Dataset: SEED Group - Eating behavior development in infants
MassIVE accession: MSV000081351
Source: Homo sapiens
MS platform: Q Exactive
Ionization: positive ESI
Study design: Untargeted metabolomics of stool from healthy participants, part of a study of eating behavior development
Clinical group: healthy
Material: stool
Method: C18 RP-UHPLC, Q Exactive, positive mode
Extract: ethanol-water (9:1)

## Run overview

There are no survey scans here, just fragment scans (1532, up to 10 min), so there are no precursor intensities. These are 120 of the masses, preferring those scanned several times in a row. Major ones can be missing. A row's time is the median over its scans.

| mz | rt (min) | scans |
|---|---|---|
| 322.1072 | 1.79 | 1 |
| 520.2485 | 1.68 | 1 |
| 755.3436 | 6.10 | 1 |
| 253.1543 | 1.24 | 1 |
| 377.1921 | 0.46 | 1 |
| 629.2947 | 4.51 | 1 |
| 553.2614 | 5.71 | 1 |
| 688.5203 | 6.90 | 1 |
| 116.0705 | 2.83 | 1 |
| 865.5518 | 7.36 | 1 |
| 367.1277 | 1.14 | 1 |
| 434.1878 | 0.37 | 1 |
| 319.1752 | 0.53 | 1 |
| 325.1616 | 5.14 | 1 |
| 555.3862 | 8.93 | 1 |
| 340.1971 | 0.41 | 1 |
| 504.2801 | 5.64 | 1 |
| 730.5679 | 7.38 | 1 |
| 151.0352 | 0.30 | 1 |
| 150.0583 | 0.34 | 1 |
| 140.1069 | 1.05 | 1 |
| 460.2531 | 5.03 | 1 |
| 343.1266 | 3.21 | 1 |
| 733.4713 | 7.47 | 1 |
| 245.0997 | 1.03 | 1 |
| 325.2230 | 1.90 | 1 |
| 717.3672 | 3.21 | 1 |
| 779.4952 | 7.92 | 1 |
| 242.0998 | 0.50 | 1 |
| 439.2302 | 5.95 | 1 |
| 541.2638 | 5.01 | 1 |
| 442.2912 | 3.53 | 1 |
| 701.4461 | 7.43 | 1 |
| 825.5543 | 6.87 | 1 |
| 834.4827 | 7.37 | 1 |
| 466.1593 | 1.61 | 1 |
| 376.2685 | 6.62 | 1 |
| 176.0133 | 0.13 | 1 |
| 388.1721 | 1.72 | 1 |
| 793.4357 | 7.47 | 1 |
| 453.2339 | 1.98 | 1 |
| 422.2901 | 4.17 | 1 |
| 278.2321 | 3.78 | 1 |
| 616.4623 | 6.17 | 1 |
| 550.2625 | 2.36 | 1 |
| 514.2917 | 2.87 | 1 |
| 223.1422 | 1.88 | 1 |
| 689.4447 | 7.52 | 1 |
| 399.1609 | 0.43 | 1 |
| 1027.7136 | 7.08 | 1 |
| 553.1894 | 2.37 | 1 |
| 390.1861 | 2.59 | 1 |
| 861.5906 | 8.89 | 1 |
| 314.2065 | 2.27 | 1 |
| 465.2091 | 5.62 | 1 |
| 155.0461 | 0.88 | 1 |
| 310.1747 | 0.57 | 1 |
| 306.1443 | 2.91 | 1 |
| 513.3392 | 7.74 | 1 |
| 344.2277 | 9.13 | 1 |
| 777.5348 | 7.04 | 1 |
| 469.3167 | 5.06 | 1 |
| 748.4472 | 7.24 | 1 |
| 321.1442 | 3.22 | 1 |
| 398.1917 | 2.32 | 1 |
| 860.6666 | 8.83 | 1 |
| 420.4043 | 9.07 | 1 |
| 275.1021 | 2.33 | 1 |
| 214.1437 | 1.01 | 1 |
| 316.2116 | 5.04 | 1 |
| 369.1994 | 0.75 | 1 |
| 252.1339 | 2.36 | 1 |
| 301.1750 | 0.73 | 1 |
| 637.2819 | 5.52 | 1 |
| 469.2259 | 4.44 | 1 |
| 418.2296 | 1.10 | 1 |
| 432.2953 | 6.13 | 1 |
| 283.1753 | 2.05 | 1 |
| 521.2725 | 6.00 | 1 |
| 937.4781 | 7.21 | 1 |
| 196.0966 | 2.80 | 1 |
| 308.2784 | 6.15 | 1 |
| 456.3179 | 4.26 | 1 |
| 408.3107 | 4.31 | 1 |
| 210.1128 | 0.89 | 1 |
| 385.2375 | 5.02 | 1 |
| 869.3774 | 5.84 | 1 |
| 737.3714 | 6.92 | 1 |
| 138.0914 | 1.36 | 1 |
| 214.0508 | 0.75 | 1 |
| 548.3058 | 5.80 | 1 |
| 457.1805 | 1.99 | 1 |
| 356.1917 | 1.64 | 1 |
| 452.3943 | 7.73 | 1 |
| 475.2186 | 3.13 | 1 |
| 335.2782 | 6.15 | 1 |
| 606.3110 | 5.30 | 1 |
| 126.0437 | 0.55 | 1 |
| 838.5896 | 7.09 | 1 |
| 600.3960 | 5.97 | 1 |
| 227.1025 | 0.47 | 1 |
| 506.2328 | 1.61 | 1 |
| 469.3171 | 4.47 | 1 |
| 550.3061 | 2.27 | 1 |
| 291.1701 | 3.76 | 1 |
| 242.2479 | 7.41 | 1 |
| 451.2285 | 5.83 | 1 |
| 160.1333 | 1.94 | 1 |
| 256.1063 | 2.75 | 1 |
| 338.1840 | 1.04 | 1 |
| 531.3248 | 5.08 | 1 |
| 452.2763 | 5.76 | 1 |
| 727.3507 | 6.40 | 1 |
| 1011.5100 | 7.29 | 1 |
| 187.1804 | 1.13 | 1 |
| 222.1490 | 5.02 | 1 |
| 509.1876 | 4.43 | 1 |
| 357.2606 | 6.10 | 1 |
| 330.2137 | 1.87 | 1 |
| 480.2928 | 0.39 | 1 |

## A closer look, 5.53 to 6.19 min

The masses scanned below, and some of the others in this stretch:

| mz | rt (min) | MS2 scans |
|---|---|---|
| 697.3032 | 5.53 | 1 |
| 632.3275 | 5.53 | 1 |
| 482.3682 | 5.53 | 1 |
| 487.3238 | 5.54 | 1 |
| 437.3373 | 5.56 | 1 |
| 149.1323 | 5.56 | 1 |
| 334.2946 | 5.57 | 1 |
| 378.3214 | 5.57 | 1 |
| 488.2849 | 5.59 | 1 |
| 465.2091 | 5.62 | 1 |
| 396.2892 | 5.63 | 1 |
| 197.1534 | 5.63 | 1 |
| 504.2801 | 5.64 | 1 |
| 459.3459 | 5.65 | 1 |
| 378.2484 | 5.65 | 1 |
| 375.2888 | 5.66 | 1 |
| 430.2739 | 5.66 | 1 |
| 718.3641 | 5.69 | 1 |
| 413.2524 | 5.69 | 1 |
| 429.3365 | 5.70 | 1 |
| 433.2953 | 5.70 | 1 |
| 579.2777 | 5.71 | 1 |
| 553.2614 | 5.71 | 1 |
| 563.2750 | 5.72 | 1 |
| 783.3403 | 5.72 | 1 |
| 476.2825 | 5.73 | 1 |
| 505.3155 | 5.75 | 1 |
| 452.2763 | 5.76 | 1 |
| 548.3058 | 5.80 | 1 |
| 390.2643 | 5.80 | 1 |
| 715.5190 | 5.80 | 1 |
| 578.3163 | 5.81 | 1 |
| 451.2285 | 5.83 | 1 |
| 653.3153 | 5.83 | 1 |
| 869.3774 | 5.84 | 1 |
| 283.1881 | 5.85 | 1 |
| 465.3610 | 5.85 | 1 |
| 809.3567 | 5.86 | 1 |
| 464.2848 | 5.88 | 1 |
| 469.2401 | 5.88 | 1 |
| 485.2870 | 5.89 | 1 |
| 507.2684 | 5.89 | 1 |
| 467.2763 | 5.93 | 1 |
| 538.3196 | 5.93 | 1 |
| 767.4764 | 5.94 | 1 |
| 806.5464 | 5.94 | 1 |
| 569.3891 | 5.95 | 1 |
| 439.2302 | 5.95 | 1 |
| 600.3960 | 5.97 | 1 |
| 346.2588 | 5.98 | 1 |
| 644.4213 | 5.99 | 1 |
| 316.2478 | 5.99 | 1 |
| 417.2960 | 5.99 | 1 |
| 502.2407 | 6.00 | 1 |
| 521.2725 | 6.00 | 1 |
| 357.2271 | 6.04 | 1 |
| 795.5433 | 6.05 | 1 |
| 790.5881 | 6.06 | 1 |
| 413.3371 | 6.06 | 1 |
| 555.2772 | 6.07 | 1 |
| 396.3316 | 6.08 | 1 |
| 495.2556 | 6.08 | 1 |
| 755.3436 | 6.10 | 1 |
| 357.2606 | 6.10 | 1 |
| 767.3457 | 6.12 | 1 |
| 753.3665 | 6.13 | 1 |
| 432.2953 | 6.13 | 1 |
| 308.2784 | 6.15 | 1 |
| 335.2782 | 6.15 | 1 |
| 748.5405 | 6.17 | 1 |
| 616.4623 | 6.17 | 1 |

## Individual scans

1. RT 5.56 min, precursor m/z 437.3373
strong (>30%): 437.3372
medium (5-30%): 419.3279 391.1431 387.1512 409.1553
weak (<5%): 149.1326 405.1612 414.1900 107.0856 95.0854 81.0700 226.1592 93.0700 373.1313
Best ion formula, uncertain: C25H45N2O4+.

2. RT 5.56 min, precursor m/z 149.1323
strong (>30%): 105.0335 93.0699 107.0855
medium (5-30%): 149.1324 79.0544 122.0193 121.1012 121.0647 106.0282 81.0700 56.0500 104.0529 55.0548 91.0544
The ion is C11H17+. A better scan would help confirm this.

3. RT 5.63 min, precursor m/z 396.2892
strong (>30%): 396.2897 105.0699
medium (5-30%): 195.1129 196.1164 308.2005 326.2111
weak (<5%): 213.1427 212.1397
Likely formula C26H37NO2 ([M+H]+, ion C26H38NO2+). (p = 0.85).
Annotated peaks:
- 105.0699 C8H9+
- 308.2005 C21H26NO+ (loss of C5H12O)
- 326.2111 C21H28NO2+ (loss of C5H10)
- 396.2897 C26H38NO2+ precursor

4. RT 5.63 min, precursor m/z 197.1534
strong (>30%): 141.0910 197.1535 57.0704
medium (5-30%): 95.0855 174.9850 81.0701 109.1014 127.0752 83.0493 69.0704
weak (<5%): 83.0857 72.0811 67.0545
The ion is C12H21O2+. (p = 1.00).
Annotated peaks:
- 57.0704 C4H9+ (loss of C8H12O2)
- 67.0545 C5H7+ (loss of C7H14O2)
- 69.0704 C5H9+ (loss of C7H12O2)
- 81.0701 C6H9+ (loss of C6H12O2)
- 83.0493 C5H7O+ (loss of C7H14O)
- 83.0857 C6H11+ (loss of C6H10O2)
- 95.0855 C7H11+ (loss of C5H10O2)
- 109.1014 C8H13+ (loss of C4H8O2)
- 127.0752 C7H11O2+ (loss of C5H10)
- 141.0910 C8H13O2+ (loss of C4H8)
- 197.1535 C12H21O2+ precursor

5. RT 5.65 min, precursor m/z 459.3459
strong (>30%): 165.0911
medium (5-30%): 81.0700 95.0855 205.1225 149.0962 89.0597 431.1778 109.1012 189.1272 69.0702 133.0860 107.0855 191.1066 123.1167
The ion is C29H47O4+. (p = 1.00). Class: Prenol lipids.
Annotated peaks:
- 69.0702 C5H9+
- 81.0700 C6H9+
- 95.0855 C7H11+
- 107.0855 C8H11+
- 109.1012 C8H13+
- 123.1167 C9H15+
- 149.0962 C10H13O+
- 165.0911 C10H13O2+
- 189.1272 C13H17O+
- 191.1066 C12H15O2+
- 205.1225 C13H17O2+

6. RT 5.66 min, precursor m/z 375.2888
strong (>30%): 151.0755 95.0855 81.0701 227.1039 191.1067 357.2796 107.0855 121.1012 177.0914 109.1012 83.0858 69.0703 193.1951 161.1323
The ion is C24H39O3+. (p = 0.98).
Annotated peaks:
- 69.0703 C5H9+
- 81.0701 C6H9+
- 83.0858 C6H11+
- 95.0855 C7H11+
- 107.0855 C8H11+
- 109.1012 C8H13+
- 121.1012 C9H13+
- 151.0755 C9H11O2+
- 161.1323 C12H17+
- 177.0914 C11H13O2+ (loss of C13H26O)
- 191.1067 C12H15O2+ (loss of C12H24O)
- 193.1951 C14H25+ (loss of C10H14O3)
- 357.2796 C24H37O2+ (loss of H2O)

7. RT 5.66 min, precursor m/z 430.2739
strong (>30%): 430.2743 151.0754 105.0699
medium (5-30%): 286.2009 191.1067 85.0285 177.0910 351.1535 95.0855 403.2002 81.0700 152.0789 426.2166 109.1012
Best ion formula, uncertain: C29H36NO2+. A better scan would help confirm this. (p = 0.86).
Annotated peaks:
- 81.0700 C6H9+
- 85.0285 C4H5O2+
- 95.0855 C7H11+
- 105.0699 C8H9+
- 109.1012 C8H13+
- 151.0754 C9H11O2+
- 177.0910 C11H13O2+
- 191.1067 C12H15O2+
- 430.2743 C29H36NO2+ precursor

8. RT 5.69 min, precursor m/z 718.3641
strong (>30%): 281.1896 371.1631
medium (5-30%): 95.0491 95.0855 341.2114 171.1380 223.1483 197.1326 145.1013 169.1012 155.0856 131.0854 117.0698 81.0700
Likely formula C34H52O15 ([M+NH4]+, ion C34H56NO15+). (p = 0.96).
Annotated peaks:
- 81.0700 C6H9+
- 95.0491 C6H7O+
- 95.0855 C7H11+
- 117.0698 C9H9+
- 131.0854 C10H11+
- 145.1013 C11H13+
- 155.0856 C12H11+
- 169.1012 C13H13+
- 171.1380 C10H19O2+
- 197.1326 C15H17+
- 223.1483 C17H19+
- 281.1896 C20H25O+
- 341.2114 C22H29O3+
- 371.1631 C25H23O3+

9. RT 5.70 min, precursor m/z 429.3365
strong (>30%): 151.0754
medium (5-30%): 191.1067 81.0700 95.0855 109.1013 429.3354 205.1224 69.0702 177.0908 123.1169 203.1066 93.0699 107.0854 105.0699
The ion is C28H45O3+. (p = 0.99). Class: Prenol lipids.
Annotated peaks:
- 69.0702 C5H9+
- 81.0700 C6H9+
- 93.0699 C7H9+
- 95.0855 C7H11+
- 105.0699 C8H9+
- 107.0854 C8H11+
- 109.1013 C8H13+
- 123.1169 C9H15+
- 151.0754 C9H11O2+
- 177.0908 C11H13O2+
- 191.1067 C12H15O2+
- 203.1066 C13H15O2+
- 205.1224 C13H17O2+
- 429.3354 C28H45O3+ precursor
Candidates, with the chance of each:
- 13'-Carboxy-gamma-tocopherol, Cc1c(O)cc2c(c1C)OC(C)(CCCC(C)CCCC(C)CCCC(C)C(=O)O)CC2 as [M+H-H2O]+ 0.14
- CC(C)=CCCC(C)=CCCC(C)=CCCC(C)(O)CCc1cc(O)c(C)c(C)c1O as [M+H]+ 0.05
- CC(C)=CCCC(C)=CCCC(C)=CCCC(C)(O)CCc1c(C)c(O)cc(C)c1O as [M+H]+ 0.04
- not listed 0.77

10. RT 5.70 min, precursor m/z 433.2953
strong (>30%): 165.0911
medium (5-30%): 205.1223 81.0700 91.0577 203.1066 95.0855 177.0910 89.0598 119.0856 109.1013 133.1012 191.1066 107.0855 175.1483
The ion is C26H41O5+. (p = 0.99).
Annotated peaks:
- 81.0700 C6H9+
- 95.0855 C7H11+
- 107.0855 C8H11+
- 109.1013 C8H13+
- 119.0856 C9H11+
- 165.0911 C10H13O2+
- 175.1483 C13H19+
- 177.0910 C11H13O2+
- 191.1066 C12H15O2+
- 203.1066 C13H15O2+
- 205.1223 C13H17O2+

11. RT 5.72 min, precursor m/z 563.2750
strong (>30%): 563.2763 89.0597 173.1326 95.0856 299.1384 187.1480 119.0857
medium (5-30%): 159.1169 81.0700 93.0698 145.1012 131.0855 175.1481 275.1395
By mass alone: 173.1326 C13H17+, 159.1169 C12H15+, 145.1012 C11H13+, 131.0855 C10H11+, 119.0857 C9H11+, 95.0856 C7H11+, 93.0698 C7H9+, 89.0597 C4H9O2+, 81.0700 C6H9+. Formula candidates: C32H39N2O7+ 0.29. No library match.

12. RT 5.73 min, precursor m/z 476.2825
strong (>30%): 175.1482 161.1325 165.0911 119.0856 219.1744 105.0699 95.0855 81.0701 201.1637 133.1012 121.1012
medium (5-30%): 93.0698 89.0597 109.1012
The ion is C21H43NNaO9+. Another ion of the same compound would help confirm this. (p = 0.93).
Annotated peaks:
- 81.0701 C6H9+
- 89.0597 C4H9O2+
- 93.0698 C7H9+
- 95.0855 C7H11+
- 105.0699 C8H9+
- 109.1012 C8H13+
- 119.0856 C9H11+
- 121.1012 C9H13+
- 161.1325 C12H17+
- 165.0911 C10H13O2+
- 175.1482 C13H19+
- 201.1637 C15H21+
- 219.1744 C15H23O+

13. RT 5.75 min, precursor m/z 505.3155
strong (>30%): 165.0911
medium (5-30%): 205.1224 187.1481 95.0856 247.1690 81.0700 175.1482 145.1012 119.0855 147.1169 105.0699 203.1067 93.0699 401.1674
Best formula C29H44O7 as [M+H]+; not identified further.
Annotated peaks:
- 81.0700 C6H9+
- 93.0699 C7H9+
- 95.0856 C7H11+
- 105.0699 C8H9+
- 119.0855 C9H11+
- 145.1012 C11H13+
- 147.1169 C11H15+
- 165.0911 C10H13O2+
- 175.1482 C13H19+
- 187.1481 C14H19+
- 203.1067 C13H15O2+
- 205.1224 C13H17O2+
- 247.1690 C16H23O2+

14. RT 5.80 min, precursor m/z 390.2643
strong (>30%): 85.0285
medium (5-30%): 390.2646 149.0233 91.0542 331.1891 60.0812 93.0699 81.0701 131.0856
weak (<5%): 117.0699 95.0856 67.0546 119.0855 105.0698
The ion is C23H36NO4+. (p = 0.99). Class: Fatty Acyls.
Annotated peaks:
- 60.0812 C3H10N+
- 67.0546 C5H7+
- 81.0701 C6H9+
- 85.0285 C4H5O2+
- 91.0542 C7H7+
- 93.0699 C7H9+
- 95.0856 C7H11+
- 105.0698 C8H9+
- 117.0699 C9H9+
- 119.0855 C9H11+
- 131.0856 C10H11+
- 149.0233 C8H5O3+
- 331.1891 C20H27O4+ (loss of C3H9N)
- 390.2646 C23H36NO4+ precursor

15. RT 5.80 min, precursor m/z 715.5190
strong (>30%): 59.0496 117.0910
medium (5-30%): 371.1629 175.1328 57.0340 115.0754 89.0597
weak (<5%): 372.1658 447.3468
Likely PPG (12), CC(O)COC(C)COC(C)COC(C)COC(C)COC(C)COC(C)COC(C)COC(C)COC(C)COC(C)COC(C)CO (C36H74O13, [M+H]+). (p = 0.86). Class: Organooxygen compounds.
Annotated peaks:
- 57.0340 C3H5O+
- 59.0496 C3H7O+
- 89.0597 C4H9O2+
- 115.0754 C6H11O2+
- 117.0910 C6H13O2+
- 175.1328 C9H19O3+
Candidates for C36H74O13 [M+H]+, with the chance of each:
- PPG (12), CC(O)COC(C)COC(C)COC(C)COC(C)COC(C)COC(C)COC(C)COC(C)COC(C)COC(C)COC(C)CO 0.86
- not listed 0.14

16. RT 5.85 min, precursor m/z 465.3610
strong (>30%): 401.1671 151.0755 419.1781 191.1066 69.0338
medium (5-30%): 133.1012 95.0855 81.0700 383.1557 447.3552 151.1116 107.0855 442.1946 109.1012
By mass alone: 151.1116 C10H15O+, 109.1012 C8H13+, 107.0855 C8H11+, 95.0855 C7H11+, 81.0700 C6H9+, 69.0338 C4H5O+. Formula: undetermined. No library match.

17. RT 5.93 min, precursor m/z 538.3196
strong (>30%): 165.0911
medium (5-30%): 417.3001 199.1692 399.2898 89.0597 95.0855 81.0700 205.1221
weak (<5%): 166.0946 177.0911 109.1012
Best ion formula, uncertain: C29H48NO6S+. (p = 0.61).
Annotated peaks:
- 81.0700 C6H9+
- 95.0855 C7H11+
- 109.1012 C8H13+
- 165.0911 C10H13O2+
- 177.0911 C11H13O2+
- 199.1692 C12H23O2+
- 205.1221 C13H17O2+
- 399.2898 C26H39O3+ (loss of C3H9NO3S)
- 417.3001 C26H41O4+ (loss of C3H7NO2S)

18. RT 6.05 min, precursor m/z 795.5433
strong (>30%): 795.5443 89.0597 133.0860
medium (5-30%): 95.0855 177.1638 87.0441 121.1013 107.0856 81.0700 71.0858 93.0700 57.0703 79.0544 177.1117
Likely CC(O)COC(C)COC(C)COC(C)COC(C)COC(C)COC(C)COC(C)COC(C)COC(C)COC(C)COC(C)COC(C)CO (C39H80O14, [M+Na]+). (p = 0.72). Class: Organooxygen compounds. Another ion of the same compound would help confirm this.
Annotated peaks:
- 57.0703 C4H9+
- 71.0858 C5H11+
- 79.0544 C6H7+
- 81.0700 C6H9+
- 87.0441 C4H7O2+
- 89.0597 C4H9O2+
- 93.0700 C7H9+
- 95.0855 C7H11+
- 107.0856 C8H11+
- 121.1013 C9H13+
- 177.1117 C8H17O4+
- 177.1638 C13H21+
- 795.5443 C39H80NaO14+ precursor

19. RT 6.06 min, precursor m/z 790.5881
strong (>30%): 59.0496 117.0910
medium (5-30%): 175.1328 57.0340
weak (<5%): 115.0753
Elutes with scan 18, and the two masses fit one molecule, C39H80O14, as [M+Na]+ there and [M+NH4]+ here. Likely CC(O)COC(C)COC(C)COC(C)COC(C)COC(C)COC(C)COC(C)COC(C)COC(C)COC(C)COC(C)COC(C)CO (C39H80O14, [M+NH4]+). (p = 0.77). Class: Organooxygen compounds.
Annotated peaks:
- 57.0340 C3H5O+
- 59.0496 C3H7O+
- 115.0753 C6H11O2+
- 117.0910 C6H13O2+
- 175.1328 C9H19O3+
Candidates for C39H80O14 [M+NH4]+, with the chance of each:
- CC(O)COC(C)COC(C)COC(C)COC(C)COC(C)COC(C)COC(C)COC(C)COC(C)COC(C)COC(C)COC(C)CO 0.77
- not listed 0.23

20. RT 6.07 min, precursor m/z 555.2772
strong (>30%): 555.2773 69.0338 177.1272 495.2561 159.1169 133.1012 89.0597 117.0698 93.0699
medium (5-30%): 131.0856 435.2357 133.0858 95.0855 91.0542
Best ion formula, uncertain: C26H44NaO11+. Another ion of the same compound would help confirm this. (p = 0.81).
Annotated peaks:
- 69.0338 C4H5O+
- 89.0597 C4H9O2+
- 91.0542 C7H7+
- 93.0699 C7H9+
- 95.0855 C7H11+
- 117.0698 C9H9+
- 131.0856 C10H11+
- 159.1169 C12H15+
- 177.1272 C12H17O+
- 435.2357 C22H36NaO7+ (loss of C4H8O4)
- 495.2561 C24H40NaO9+ (loss of C2H4O2)
- 555.2773 C26H44NaO11+ precursor

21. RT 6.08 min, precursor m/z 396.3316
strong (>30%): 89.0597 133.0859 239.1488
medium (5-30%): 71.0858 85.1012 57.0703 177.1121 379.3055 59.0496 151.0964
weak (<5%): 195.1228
Tentatively 2-[2-[2-[2-(2-decoxyethoxy)ethoxy]ethoxy]ethoxy]ethanol, CCCCCCCCCCOCCOCCOCCOCCOCCO or a related isomer (C20H42O6, [M+NH4]+). (p = 0.52). Class: Organooxygen compounds.
Annotated peaks:
- 57.0703 C4H9+
- 59.0496 C3H7O+
- 71.0858 C5H11+
- 85.1012 C6H13+
- 89.0597 C4H9O2+
- 151.0964 C6H15O4+
- 177.1121 C8H17O4+
- 195.1228 C8H19O5+
- 239.1488 C10H23O6+ (loss of C10H23N)
- 379.3055 C20H43O6+ (loss of NH3)

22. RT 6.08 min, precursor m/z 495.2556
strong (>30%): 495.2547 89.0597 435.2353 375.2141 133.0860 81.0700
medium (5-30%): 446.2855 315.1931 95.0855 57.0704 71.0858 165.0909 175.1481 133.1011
Likely formula C24H40O9 ([M+Na]+, ion C24H40NaO9+). (p = 0.77).
Annotated peaks:
- 57.0704 C4H9+
- 71.0858 C5H11+
- 81.0700 C6H9+
- 89.0597 C4H9O2+
- 95.0855 C7H11+
- 165.0909 C10H13O2+
- 175.1481 C13H19+
- 315.1931 C18H28NaO3+ (loss of C6H12O6)
- 375.2141 C20H32NaO5+ (loss of C4H8O4)
- 435.2353 C22H36NaO7+ (loss of C2H4O2)
- 495.2547 C24H40NaO9+ precursor

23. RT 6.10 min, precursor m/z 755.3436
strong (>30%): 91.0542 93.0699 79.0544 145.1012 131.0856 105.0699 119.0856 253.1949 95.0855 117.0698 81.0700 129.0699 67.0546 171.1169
By mass alone: 171.1169 C13H15+, 145.1012 C11H13+, 131.0856 C10H11+, 129.0699 C10H9+, 119.0856 C9H11+, 117.0698 C9H9+, 105.0699 C8H9+, 95.0855 C7H11+, 93.0699 C7H9+, 91.0542 C7H7+, 81.0700 C6H9+, 79.0544 C6H7+, 67.0546 C5H7+. Formula candidates: C32H55N2O18+ 0.43; C44H51O11+ 0.27. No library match.

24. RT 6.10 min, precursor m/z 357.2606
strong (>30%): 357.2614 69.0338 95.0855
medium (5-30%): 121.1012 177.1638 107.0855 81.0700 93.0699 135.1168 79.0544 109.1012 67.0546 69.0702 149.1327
Tentatively 2-[2-[2-(2-decoxyethoxy)ethoxy]ethoxy]ethanol, CCCCCCCCCCOCCOCCOCCOCCO or a related isomer (C18H38O5, [M+Na]+). (p = 0.58). Class: Organooxygen compounds. Another ion of the same compound would help confirm this.
Annotated peaks:
- 67.0546 C5H7+
- 69.0338 C4H5O+
- 69.0702 C5H9+
- 79.0544 C6H7+
- 81.0700 C6H9+
- 93.0699 C7H9+
- 95.0855 C7H11+
- 107.0855 C8H11+
- 109.1012 C8H13+
- 121.1012 C9H13+
- 135.1168 C10H15+
- 149.1327 C11H17+
- 177.1638 C13H21+
- 357.2614 C18H38NaO5+ precursor

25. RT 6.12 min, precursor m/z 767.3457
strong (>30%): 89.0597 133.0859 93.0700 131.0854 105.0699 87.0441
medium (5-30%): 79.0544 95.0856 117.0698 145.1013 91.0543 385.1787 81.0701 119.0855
Best ion formula, uncertain: C36H56NaO16+. Another ion of the same compound would help confirm this. (p = 0.72).
Annotated peaks:
- 79.0544 C6H7+
- 81.0701 C6H9+
- 87.0441 C4H7O2+
- 89.0597 C4H9O2+
- 91.0543 C7H7+
- 93.0700 C7H9+
- 95.0856 C7H11+
- 105.0699 C8H9+
- 117.0698 C9H9+
- 119.0855 C9H11+
- 131.0854 C10H11+
- 145.1013 C11H13+

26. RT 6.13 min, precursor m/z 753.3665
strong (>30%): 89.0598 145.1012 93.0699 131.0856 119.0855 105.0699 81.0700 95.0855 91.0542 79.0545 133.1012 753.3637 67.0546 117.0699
Formula candidates: C42H57O10S+ 0.52; C36H58NaO15+ 0.27. If right, neutral C42H56O10S, [M+H]+. Assuming C42H57O10S+: fragments: 145.1012 C11H13+, 131.0856 C10H11+, 119.0855 C9H11+, 117.0699 C9H9+, 105.0699 C8H9+, 95.0855 C7H11+, 93.0699 C7H9+, 91.0542 C7H7+, 81.0700 C6H9+, 79.0545 C6H7+, 67.0546 C5H7+. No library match.

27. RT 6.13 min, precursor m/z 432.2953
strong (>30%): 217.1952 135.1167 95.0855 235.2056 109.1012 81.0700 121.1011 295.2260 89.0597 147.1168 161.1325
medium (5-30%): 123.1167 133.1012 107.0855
Likely formula C22H38O7 ([M+NH4]+, ion C22H42NO7+). (p = 0.81).
Annotated peaks:
- 81.0700 C6H9+
- 89.0597 C4H9O2+
- 95.0855 C7H11+
- 107.0855 C8H11+
- 109.1012 C8H13+
- 121.1011 C9H13+
- 123.1167 C9H15+
- 135.1167 C10H15+
- 147.1168 C11H15+
- 161.1325 C12H17+
- 217.1952 C16H25+
- 235.2056 C16H27O+ (loss of C6H15NO6)
- 295.2260 C18H31O3+ (loss of C4H11NO4)

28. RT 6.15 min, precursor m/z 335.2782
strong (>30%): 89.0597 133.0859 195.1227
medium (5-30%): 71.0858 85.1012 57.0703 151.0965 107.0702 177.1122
Comes out with scan 24, and the two masses fit one molecule, C18H38O5, as [M+Na]+ there and [M+H]+ here. Tentatively 2-[2-[2-(2-decoxyethoxy)ethoxy]ethoxy]ethanol, CCCCCCCCCCOCCOCCOCCOCCO or a related isomer (C18H38O5, [M+H]+). (p = 0.70). Class: Organooxygen compounds.
Annotated peaks:
- 57.0703 C4H9+
- 71.0858 C5H11+
- 85.1012 C6H13+
- 107.0702 C4H11O3+
- 151.0965 C6H15O4+ (loss of C12H24O)
- 195.1227 C8H19O5+ (loss of C10H20)

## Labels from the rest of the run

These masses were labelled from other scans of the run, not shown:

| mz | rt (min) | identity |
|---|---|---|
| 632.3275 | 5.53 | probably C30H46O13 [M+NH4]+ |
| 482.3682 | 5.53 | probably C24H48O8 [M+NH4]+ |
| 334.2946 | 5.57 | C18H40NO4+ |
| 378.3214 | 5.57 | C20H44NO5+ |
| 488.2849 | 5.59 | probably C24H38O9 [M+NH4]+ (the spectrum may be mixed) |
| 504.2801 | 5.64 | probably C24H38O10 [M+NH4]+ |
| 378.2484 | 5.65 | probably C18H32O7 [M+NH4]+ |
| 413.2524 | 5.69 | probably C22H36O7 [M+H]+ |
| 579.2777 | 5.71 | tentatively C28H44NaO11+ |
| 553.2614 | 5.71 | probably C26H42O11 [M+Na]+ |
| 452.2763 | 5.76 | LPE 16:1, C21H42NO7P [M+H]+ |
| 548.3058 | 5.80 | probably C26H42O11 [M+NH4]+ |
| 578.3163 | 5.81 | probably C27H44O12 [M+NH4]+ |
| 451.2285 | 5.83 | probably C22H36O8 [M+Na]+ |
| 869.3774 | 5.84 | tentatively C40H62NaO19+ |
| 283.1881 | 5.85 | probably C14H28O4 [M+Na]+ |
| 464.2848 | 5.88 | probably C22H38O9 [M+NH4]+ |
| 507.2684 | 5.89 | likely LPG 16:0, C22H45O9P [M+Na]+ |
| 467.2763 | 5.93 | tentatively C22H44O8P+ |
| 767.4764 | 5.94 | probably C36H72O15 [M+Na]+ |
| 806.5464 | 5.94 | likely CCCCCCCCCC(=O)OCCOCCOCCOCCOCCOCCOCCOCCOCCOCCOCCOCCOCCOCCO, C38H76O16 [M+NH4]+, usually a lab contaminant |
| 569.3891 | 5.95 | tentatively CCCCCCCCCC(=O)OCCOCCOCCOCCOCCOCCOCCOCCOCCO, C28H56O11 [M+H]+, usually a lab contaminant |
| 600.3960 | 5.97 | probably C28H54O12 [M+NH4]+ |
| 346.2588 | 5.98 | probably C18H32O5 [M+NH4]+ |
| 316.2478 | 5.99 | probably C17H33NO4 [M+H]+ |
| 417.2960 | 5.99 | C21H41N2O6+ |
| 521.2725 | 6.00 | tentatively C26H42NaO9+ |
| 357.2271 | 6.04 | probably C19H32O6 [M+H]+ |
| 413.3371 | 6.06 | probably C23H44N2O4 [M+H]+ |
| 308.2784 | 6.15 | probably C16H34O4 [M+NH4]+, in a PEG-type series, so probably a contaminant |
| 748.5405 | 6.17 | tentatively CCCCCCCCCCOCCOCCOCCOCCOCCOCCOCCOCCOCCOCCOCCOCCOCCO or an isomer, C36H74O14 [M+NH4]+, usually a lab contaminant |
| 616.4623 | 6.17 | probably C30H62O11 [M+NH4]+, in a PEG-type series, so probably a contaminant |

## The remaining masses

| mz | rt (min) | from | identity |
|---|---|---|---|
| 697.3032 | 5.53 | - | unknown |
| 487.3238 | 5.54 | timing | probably [M+Na]+ of the molecule that gives 482.3682 (C24H48O8) |
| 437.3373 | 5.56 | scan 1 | tentatively C25H45N2O4+ |
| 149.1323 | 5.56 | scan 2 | probably C11H17+ |
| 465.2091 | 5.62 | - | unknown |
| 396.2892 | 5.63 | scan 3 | probably C26H37NO2 [M+H]+ |
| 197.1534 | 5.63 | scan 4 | C12H21O2+ |
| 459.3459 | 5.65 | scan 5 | C29H47O4+ |
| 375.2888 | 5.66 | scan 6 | C24H39O3+ |
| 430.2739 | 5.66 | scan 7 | tentatively C29H36NO2+ |
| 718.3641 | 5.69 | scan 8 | probably C34H52O15 [M+NH4]+ |
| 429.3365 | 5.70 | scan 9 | C28H45O3+ |
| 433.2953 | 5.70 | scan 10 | C26H41O5+ |
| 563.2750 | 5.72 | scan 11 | unknown |
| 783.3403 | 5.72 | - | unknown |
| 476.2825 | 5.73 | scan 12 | probably C21H43NNaO9+ |
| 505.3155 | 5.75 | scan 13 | probably C29H44O7 [M+H]+ |
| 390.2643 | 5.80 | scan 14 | C23H36NO4+ |
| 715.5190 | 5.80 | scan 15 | likely PPG (12), C36H74O13 [M+H]+, usually a lab contaminant |
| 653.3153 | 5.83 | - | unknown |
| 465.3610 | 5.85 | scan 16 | unknown |
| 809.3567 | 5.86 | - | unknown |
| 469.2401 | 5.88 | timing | probably [M+Na]+ of the molecule that gives 464.2848 (C22H38O9) |
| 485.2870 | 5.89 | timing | probably [M+H]+ of the molecule that gives 507.2684 (likely LPG 16:0) |
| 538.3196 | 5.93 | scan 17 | tentatively C29H48NO6S+ |
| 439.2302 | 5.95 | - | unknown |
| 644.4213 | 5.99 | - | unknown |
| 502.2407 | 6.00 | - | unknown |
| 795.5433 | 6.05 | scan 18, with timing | probably [M+Na]+ of the molecule that gives 790.5881 (C39H80O14), usually a lab contaminant |
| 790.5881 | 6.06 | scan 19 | likely CC(O)COC(C)COC(C)COC(C)COC(C)COC(C)COC(C)COC(C)COC(C)COC(C)COC(C)COC(C)COC(C)CO, C39H80O14 [M+NH4]+, usually a lab contaminant |
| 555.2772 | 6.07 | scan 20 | tentatively C26H44NaO11+ |
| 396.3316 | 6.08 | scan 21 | tentatively 2-[2-[2-[2-(2-decoxyethoxy)ethoxy]ethoxy]ethoxy]ethanol or an isomer, C20H42O6 [M+NH4]+, usually a lab contaminant |
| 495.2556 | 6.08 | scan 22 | probably C24H40O9 [M+Na]+ |
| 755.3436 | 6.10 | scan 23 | unknown |
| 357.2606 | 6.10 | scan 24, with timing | probably [M+Na]+ of the molecule that gives 335.2782 (C18H38O5), usually a lab contaminant |
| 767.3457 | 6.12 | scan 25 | tentatively C36H56NaO16+ |
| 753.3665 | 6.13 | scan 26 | unknown |
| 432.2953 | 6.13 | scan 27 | probably C22H38O7 [M+NH4]+ |
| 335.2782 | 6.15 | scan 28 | tentatively 2-[2-[2-(2-decoxyethoxy)ethoxy]ethoxy]ethanol or an isomer, C18H38O5 [M+H]+, usually a lab contaminant |

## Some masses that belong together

- At 5.53 min, 2 masses probably come from one molecule, C24H48O8: 482.3682 [M+NH4]+ and 487.3238 [M+Na]+.
- At 5.88 min, 2 masses probably come from one molecule, C22H38O9: 464.2848 [M+NH4]+ and 469.2401 [M+Na]+.
- At 5.89 min, 2 masses probably come from one molecule, likely LPG 16:0 (C22H45O9P): 507.2684 [M+Na]+ and 485.2870 [M+H]+.
- At 6.06 min, 2 masses probably come from one molecule, likely CC(O)COC(C)COC(C)COC(C)COC(C)COC(C)COC(C)COC(C)COC(C)COC(C)COC(C)COC(C)COC(C)CO (C39H80O14), usually a lab contaminant: 790.5881 [M+NH4]+ and 795.5433 [M+Na]+.
- At 6.15 min, 2 masses probably come from one molecule, tentatively 2-[2-[2-(2-decoxyethoxy)ethoxy]ethoxy]ethanol or an isomer (C18H38O5), usually a lab contaminant: 335.2782 [M+H]+ and 357.2606 [M+Na]+.